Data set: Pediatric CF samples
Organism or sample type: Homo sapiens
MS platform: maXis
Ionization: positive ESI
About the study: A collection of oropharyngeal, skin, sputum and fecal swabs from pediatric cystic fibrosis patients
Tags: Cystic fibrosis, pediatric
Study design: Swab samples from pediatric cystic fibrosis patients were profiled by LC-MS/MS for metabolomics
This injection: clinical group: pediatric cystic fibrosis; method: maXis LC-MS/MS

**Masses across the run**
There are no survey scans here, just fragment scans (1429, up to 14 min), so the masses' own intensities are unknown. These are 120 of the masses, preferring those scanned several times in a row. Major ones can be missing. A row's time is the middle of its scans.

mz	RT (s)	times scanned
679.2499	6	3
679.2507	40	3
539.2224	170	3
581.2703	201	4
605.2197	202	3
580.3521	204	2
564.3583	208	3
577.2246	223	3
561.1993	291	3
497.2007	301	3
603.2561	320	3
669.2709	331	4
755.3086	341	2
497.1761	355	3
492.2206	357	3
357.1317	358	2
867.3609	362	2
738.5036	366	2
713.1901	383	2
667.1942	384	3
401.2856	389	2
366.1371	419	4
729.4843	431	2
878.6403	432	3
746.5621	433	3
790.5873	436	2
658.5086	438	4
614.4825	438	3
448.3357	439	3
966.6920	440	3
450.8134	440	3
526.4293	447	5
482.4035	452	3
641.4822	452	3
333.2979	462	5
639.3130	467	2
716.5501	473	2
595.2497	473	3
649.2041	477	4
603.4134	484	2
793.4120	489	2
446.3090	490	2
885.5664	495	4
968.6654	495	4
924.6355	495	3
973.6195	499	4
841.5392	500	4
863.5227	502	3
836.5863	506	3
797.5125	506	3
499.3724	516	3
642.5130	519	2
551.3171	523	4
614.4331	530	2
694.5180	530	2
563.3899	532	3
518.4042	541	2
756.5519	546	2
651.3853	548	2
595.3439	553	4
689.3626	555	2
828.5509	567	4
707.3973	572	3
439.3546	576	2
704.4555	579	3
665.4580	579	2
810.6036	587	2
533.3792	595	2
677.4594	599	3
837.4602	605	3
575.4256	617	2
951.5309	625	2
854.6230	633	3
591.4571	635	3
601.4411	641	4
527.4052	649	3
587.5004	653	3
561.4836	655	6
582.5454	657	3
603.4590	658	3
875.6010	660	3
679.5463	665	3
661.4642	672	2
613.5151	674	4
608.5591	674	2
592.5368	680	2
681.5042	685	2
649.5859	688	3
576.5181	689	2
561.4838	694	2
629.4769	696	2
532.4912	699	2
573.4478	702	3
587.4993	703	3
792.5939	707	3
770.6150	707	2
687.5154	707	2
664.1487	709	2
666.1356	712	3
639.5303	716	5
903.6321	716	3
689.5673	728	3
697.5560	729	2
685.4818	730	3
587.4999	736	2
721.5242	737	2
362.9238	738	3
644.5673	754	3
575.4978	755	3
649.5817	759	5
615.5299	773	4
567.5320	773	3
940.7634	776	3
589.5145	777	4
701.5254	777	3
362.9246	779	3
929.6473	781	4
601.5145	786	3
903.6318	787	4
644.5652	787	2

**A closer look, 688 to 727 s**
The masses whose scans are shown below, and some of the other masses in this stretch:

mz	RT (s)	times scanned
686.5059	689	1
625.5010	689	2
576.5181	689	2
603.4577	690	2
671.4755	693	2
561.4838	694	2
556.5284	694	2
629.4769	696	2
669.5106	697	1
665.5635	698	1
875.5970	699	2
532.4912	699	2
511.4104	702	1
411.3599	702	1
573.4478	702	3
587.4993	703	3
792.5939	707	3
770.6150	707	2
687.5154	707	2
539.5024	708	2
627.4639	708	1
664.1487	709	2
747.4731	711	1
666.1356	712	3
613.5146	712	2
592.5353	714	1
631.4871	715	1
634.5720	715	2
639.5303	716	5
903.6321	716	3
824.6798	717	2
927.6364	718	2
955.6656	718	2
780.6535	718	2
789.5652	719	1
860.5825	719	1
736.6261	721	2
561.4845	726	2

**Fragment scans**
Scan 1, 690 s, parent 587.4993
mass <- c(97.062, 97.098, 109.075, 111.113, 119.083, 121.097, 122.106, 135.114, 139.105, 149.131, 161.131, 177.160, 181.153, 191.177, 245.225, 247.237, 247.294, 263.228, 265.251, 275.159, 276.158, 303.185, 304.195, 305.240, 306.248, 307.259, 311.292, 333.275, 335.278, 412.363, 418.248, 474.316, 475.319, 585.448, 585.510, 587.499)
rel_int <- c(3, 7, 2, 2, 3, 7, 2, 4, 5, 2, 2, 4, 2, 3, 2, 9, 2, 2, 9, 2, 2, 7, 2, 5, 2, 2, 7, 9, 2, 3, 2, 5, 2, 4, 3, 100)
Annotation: Tentative composition C36H68NaO4+. A better scan would help confirm this.

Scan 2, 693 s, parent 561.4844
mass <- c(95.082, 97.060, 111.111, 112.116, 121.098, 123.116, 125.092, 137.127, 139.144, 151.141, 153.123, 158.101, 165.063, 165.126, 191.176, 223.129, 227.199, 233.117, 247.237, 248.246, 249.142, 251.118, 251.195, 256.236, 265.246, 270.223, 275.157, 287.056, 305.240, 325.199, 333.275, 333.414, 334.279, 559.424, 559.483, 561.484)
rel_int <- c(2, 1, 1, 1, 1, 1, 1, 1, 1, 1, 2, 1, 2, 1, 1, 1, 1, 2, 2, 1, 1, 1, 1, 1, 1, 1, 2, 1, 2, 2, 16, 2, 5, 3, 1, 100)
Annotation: Tentative composition C34H66NaO4+. Another ion of the same compound would help confirm this.

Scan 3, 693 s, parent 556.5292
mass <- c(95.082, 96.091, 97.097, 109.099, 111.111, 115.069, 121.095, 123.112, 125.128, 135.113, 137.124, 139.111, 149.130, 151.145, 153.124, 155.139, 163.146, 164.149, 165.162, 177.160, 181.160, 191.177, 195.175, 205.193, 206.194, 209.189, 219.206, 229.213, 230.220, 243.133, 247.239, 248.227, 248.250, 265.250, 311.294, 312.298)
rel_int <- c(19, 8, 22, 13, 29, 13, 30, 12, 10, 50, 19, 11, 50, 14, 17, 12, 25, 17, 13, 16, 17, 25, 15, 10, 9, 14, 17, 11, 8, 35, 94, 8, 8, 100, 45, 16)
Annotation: Ion C34H70NO4+, likely [M+NH4]+ of C34H66O4; structure open. Some main peaks are unassigned, so the spectrum may be mixed.

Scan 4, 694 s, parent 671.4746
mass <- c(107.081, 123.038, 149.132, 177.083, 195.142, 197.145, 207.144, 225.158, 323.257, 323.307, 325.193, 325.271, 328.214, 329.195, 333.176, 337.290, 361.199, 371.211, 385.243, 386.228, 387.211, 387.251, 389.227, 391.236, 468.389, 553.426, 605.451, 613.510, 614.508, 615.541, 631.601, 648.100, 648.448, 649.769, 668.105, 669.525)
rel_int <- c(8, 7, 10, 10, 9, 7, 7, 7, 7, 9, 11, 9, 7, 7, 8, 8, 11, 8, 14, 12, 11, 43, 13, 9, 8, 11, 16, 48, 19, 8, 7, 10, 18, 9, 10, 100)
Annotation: By mass alone: 149.132 C11H17+, 107.081 C3H11N2O2+.

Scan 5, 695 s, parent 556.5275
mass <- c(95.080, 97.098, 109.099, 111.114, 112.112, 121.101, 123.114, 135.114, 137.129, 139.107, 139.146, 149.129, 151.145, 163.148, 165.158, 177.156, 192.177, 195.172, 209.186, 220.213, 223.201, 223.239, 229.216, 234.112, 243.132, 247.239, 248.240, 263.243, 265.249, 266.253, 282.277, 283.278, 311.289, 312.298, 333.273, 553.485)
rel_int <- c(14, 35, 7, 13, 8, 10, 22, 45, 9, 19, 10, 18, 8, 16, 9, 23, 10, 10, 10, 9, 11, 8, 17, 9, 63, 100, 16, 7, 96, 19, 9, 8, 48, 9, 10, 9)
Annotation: Ion C34H70NO4+, likely [M+NH4]+ of C34H66O4; structure open. Some main peaks are unassigned, so the spectrum may be mixed.

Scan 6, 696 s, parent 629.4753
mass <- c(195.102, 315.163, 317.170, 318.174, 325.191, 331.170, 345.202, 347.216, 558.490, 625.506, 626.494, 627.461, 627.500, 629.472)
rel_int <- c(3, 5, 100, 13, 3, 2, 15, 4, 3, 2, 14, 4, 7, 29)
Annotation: Tentative composition C39H65O6+. A better scan would help confirm this. Some main peaks are unassigned, so the spectrum may be mixed.

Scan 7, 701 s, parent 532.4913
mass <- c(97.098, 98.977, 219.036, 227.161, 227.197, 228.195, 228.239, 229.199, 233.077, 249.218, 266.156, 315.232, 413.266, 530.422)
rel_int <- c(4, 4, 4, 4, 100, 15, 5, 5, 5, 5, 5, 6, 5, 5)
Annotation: Ion formula C31H66NO5+; adduct and structure open. A better scan would help confirm this. Some main peaks are unassigned, so the spectrum may be mixed.

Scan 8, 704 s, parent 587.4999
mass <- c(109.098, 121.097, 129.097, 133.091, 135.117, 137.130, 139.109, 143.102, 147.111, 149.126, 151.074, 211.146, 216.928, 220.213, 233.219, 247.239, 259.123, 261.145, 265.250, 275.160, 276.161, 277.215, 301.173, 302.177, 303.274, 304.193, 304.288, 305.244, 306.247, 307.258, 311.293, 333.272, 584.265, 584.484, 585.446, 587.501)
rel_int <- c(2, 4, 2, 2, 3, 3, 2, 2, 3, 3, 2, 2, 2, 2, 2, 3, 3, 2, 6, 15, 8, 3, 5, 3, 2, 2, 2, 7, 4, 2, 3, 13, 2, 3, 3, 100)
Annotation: Ion formula C36H68NaO4+; adduct and structure open. A better scan would help confirm this.

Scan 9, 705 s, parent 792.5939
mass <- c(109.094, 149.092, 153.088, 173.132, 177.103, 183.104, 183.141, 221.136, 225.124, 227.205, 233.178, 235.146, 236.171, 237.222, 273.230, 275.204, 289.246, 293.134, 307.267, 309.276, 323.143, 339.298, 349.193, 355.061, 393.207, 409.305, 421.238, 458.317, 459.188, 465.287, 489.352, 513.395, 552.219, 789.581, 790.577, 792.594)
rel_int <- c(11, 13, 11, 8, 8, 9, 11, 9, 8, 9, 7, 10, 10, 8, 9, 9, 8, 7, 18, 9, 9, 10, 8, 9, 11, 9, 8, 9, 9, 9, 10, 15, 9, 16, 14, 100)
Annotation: Ion formula C44H83NNaO9+; adduct and structure open. Another ion of the same compound would help confirm this.

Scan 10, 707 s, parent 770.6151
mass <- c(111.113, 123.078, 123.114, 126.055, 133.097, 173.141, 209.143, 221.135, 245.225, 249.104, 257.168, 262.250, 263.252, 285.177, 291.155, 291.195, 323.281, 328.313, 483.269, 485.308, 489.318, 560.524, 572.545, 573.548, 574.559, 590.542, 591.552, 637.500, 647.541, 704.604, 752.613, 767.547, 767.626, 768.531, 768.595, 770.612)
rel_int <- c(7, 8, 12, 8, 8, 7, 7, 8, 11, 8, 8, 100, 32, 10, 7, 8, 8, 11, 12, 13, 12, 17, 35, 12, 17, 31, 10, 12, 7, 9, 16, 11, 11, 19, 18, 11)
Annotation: Ion formula C44H84NO9+; adduct and structure open. A better scan would help confirm this.

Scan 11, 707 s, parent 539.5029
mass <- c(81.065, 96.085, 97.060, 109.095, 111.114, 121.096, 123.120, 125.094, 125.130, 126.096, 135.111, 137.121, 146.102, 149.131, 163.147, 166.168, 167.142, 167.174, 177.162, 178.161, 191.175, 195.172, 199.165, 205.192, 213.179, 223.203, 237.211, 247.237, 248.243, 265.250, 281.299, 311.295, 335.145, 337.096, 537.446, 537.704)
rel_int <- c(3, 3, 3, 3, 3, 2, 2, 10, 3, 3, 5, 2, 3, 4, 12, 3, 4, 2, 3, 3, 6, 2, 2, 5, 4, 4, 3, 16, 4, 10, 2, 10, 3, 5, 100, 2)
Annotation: Ion formula C34H67O4+; adduct and structure open. A better scan would help confirm this. Some main peaks are unassigned, so the spectrum may be mixed.

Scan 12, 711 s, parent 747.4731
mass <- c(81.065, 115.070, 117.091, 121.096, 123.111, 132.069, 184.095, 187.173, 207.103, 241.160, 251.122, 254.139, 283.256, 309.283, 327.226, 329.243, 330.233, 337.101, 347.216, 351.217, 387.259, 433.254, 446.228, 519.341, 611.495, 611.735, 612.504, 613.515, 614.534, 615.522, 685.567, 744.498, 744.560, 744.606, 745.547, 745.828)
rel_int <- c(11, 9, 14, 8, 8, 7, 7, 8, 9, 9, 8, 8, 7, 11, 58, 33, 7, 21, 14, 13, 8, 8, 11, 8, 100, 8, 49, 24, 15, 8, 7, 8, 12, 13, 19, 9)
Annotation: By mass alone: 117.091 C6H13O2+.

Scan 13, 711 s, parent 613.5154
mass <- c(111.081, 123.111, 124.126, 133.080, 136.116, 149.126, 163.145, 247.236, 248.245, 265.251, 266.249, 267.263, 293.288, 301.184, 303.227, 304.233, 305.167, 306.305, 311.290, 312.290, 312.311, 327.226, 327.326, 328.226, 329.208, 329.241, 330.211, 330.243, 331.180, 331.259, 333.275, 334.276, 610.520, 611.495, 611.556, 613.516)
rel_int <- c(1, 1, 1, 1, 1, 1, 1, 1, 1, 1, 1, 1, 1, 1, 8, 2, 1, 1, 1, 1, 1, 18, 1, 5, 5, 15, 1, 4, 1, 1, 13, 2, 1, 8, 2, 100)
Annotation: Tentative composition C38H70NaO4+. A better scan would help confirm this.

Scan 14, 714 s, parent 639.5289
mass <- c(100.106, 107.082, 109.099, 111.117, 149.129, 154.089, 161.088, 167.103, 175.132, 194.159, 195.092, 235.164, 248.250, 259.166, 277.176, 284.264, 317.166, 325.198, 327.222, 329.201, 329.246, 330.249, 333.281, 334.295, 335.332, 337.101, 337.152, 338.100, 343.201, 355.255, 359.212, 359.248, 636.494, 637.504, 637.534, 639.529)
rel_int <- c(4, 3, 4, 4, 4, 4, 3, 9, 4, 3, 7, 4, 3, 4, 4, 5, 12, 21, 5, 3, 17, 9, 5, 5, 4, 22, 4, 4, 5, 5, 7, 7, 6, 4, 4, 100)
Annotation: Tentative composition C40H72NaO4+. A better scan would help confirm this.

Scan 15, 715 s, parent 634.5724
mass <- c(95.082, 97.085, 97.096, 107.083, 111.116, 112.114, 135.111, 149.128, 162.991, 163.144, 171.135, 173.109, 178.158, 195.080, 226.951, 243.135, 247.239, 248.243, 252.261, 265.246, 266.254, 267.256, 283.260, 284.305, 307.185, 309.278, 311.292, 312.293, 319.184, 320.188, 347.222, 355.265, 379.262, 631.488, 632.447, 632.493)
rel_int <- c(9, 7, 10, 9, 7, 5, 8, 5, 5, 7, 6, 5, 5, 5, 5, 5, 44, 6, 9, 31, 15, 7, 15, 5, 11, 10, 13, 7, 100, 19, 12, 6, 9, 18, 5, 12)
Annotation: Tentative composition C40H76NO4+. A better scan would help confirm this. Some main peaks are unassigned, so the spectrum may be mixed.

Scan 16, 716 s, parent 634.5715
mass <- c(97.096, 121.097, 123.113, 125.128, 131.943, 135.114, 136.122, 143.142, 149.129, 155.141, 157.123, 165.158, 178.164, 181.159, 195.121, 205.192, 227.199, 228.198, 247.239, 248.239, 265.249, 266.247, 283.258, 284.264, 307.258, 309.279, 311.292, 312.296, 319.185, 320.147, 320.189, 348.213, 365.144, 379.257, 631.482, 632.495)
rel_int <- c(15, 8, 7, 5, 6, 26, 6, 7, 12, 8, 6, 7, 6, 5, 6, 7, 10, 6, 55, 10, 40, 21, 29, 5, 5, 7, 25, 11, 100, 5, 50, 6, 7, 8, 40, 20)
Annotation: Tentative composition C40H76NO4+. A better scan would help confirm this. Some main peaks are unassigned, so the spectrum may be mixed.

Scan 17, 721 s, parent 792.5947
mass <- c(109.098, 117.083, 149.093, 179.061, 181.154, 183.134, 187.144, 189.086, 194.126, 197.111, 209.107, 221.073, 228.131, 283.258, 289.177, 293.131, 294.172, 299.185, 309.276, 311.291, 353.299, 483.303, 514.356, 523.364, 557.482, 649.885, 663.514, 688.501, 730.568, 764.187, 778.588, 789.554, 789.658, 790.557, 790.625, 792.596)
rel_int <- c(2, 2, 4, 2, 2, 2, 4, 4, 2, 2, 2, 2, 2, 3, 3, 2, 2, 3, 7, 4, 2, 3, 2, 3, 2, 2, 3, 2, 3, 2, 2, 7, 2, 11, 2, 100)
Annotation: Tentative composition C44H83NNaO9+. Another ion of the same compound would help confirm this.

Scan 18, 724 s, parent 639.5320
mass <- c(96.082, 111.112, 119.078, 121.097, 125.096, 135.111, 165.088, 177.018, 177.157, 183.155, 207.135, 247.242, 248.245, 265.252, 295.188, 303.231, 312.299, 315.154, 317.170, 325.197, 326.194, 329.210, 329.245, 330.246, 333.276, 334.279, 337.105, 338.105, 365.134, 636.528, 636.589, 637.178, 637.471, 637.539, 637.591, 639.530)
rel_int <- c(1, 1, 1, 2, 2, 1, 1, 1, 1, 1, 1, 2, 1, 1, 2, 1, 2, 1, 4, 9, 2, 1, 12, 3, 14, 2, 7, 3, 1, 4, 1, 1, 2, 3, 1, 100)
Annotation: Tentative composition C40H72NaO4+. A better scan would help confirm this.

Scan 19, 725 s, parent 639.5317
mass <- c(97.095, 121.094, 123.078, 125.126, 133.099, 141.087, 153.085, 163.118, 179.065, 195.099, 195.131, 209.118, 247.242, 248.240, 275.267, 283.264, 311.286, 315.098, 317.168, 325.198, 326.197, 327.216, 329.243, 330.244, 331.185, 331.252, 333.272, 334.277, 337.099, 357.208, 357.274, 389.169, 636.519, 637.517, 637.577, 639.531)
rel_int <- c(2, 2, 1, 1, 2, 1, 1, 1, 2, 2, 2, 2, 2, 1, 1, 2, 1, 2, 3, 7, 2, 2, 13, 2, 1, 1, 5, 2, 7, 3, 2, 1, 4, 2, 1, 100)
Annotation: Tentative composition C40H72NaO4+. A better scan would help confirm this.

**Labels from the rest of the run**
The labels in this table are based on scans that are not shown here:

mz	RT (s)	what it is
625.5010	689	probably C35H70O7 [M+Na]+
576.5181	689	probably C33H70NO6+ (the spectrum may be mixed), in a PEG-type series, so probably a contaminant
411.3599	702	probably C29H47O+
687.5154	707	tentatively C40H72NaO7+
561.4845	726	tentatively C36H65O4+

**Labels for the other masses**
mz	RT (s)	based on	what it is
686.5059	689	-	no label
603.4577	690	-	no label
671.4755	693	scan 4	no label
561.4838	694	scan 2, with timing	probably [M+Na]+ of the molecule that gives 556.5284 (C34H66O4)
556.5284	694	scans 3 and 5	probably C34H66O4 [M+NH4]+ (the spectrum may be mixed)
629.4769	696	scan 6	tentatively C39H65O6+ (the spectrum may be mixed)
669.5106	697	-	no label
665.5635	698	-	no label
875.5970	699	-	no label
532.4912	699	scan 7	probably C31H66NO5+ (the spectrum may be mixed), in a PEG-type series, so probably a contaminant
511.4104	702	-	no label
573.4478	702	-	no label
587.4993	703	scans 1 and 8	tentatively C36H68NaO4+
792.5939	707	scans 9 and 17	probably C44H83NNaO9+
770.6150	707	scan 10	probably C44H84NO9+
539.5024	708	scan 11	probably C34H67O4+ (the spectrum may be mixed)
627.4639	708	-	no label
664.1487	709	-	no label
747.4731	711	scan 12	no label
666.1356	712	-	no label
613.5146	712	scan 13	tentatively C38H70NaO4+
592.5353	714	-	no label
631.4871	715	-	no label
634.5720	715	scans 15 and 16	tentatively C40H76NO4+ (the spectrum may be mixed)
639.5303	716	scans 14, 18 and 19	tentatively C40H72NaO4+
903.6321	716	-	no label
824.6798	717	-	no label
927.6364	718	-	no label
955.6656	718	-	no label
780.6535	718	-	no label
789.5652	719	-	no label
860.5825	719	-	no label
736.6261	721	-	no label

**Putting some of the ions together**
- At 694 s, 2 masses probably come from one molecule, C34H66O4: 556.5284 [M+NH4]+ and 561.4838 [M+Na]+.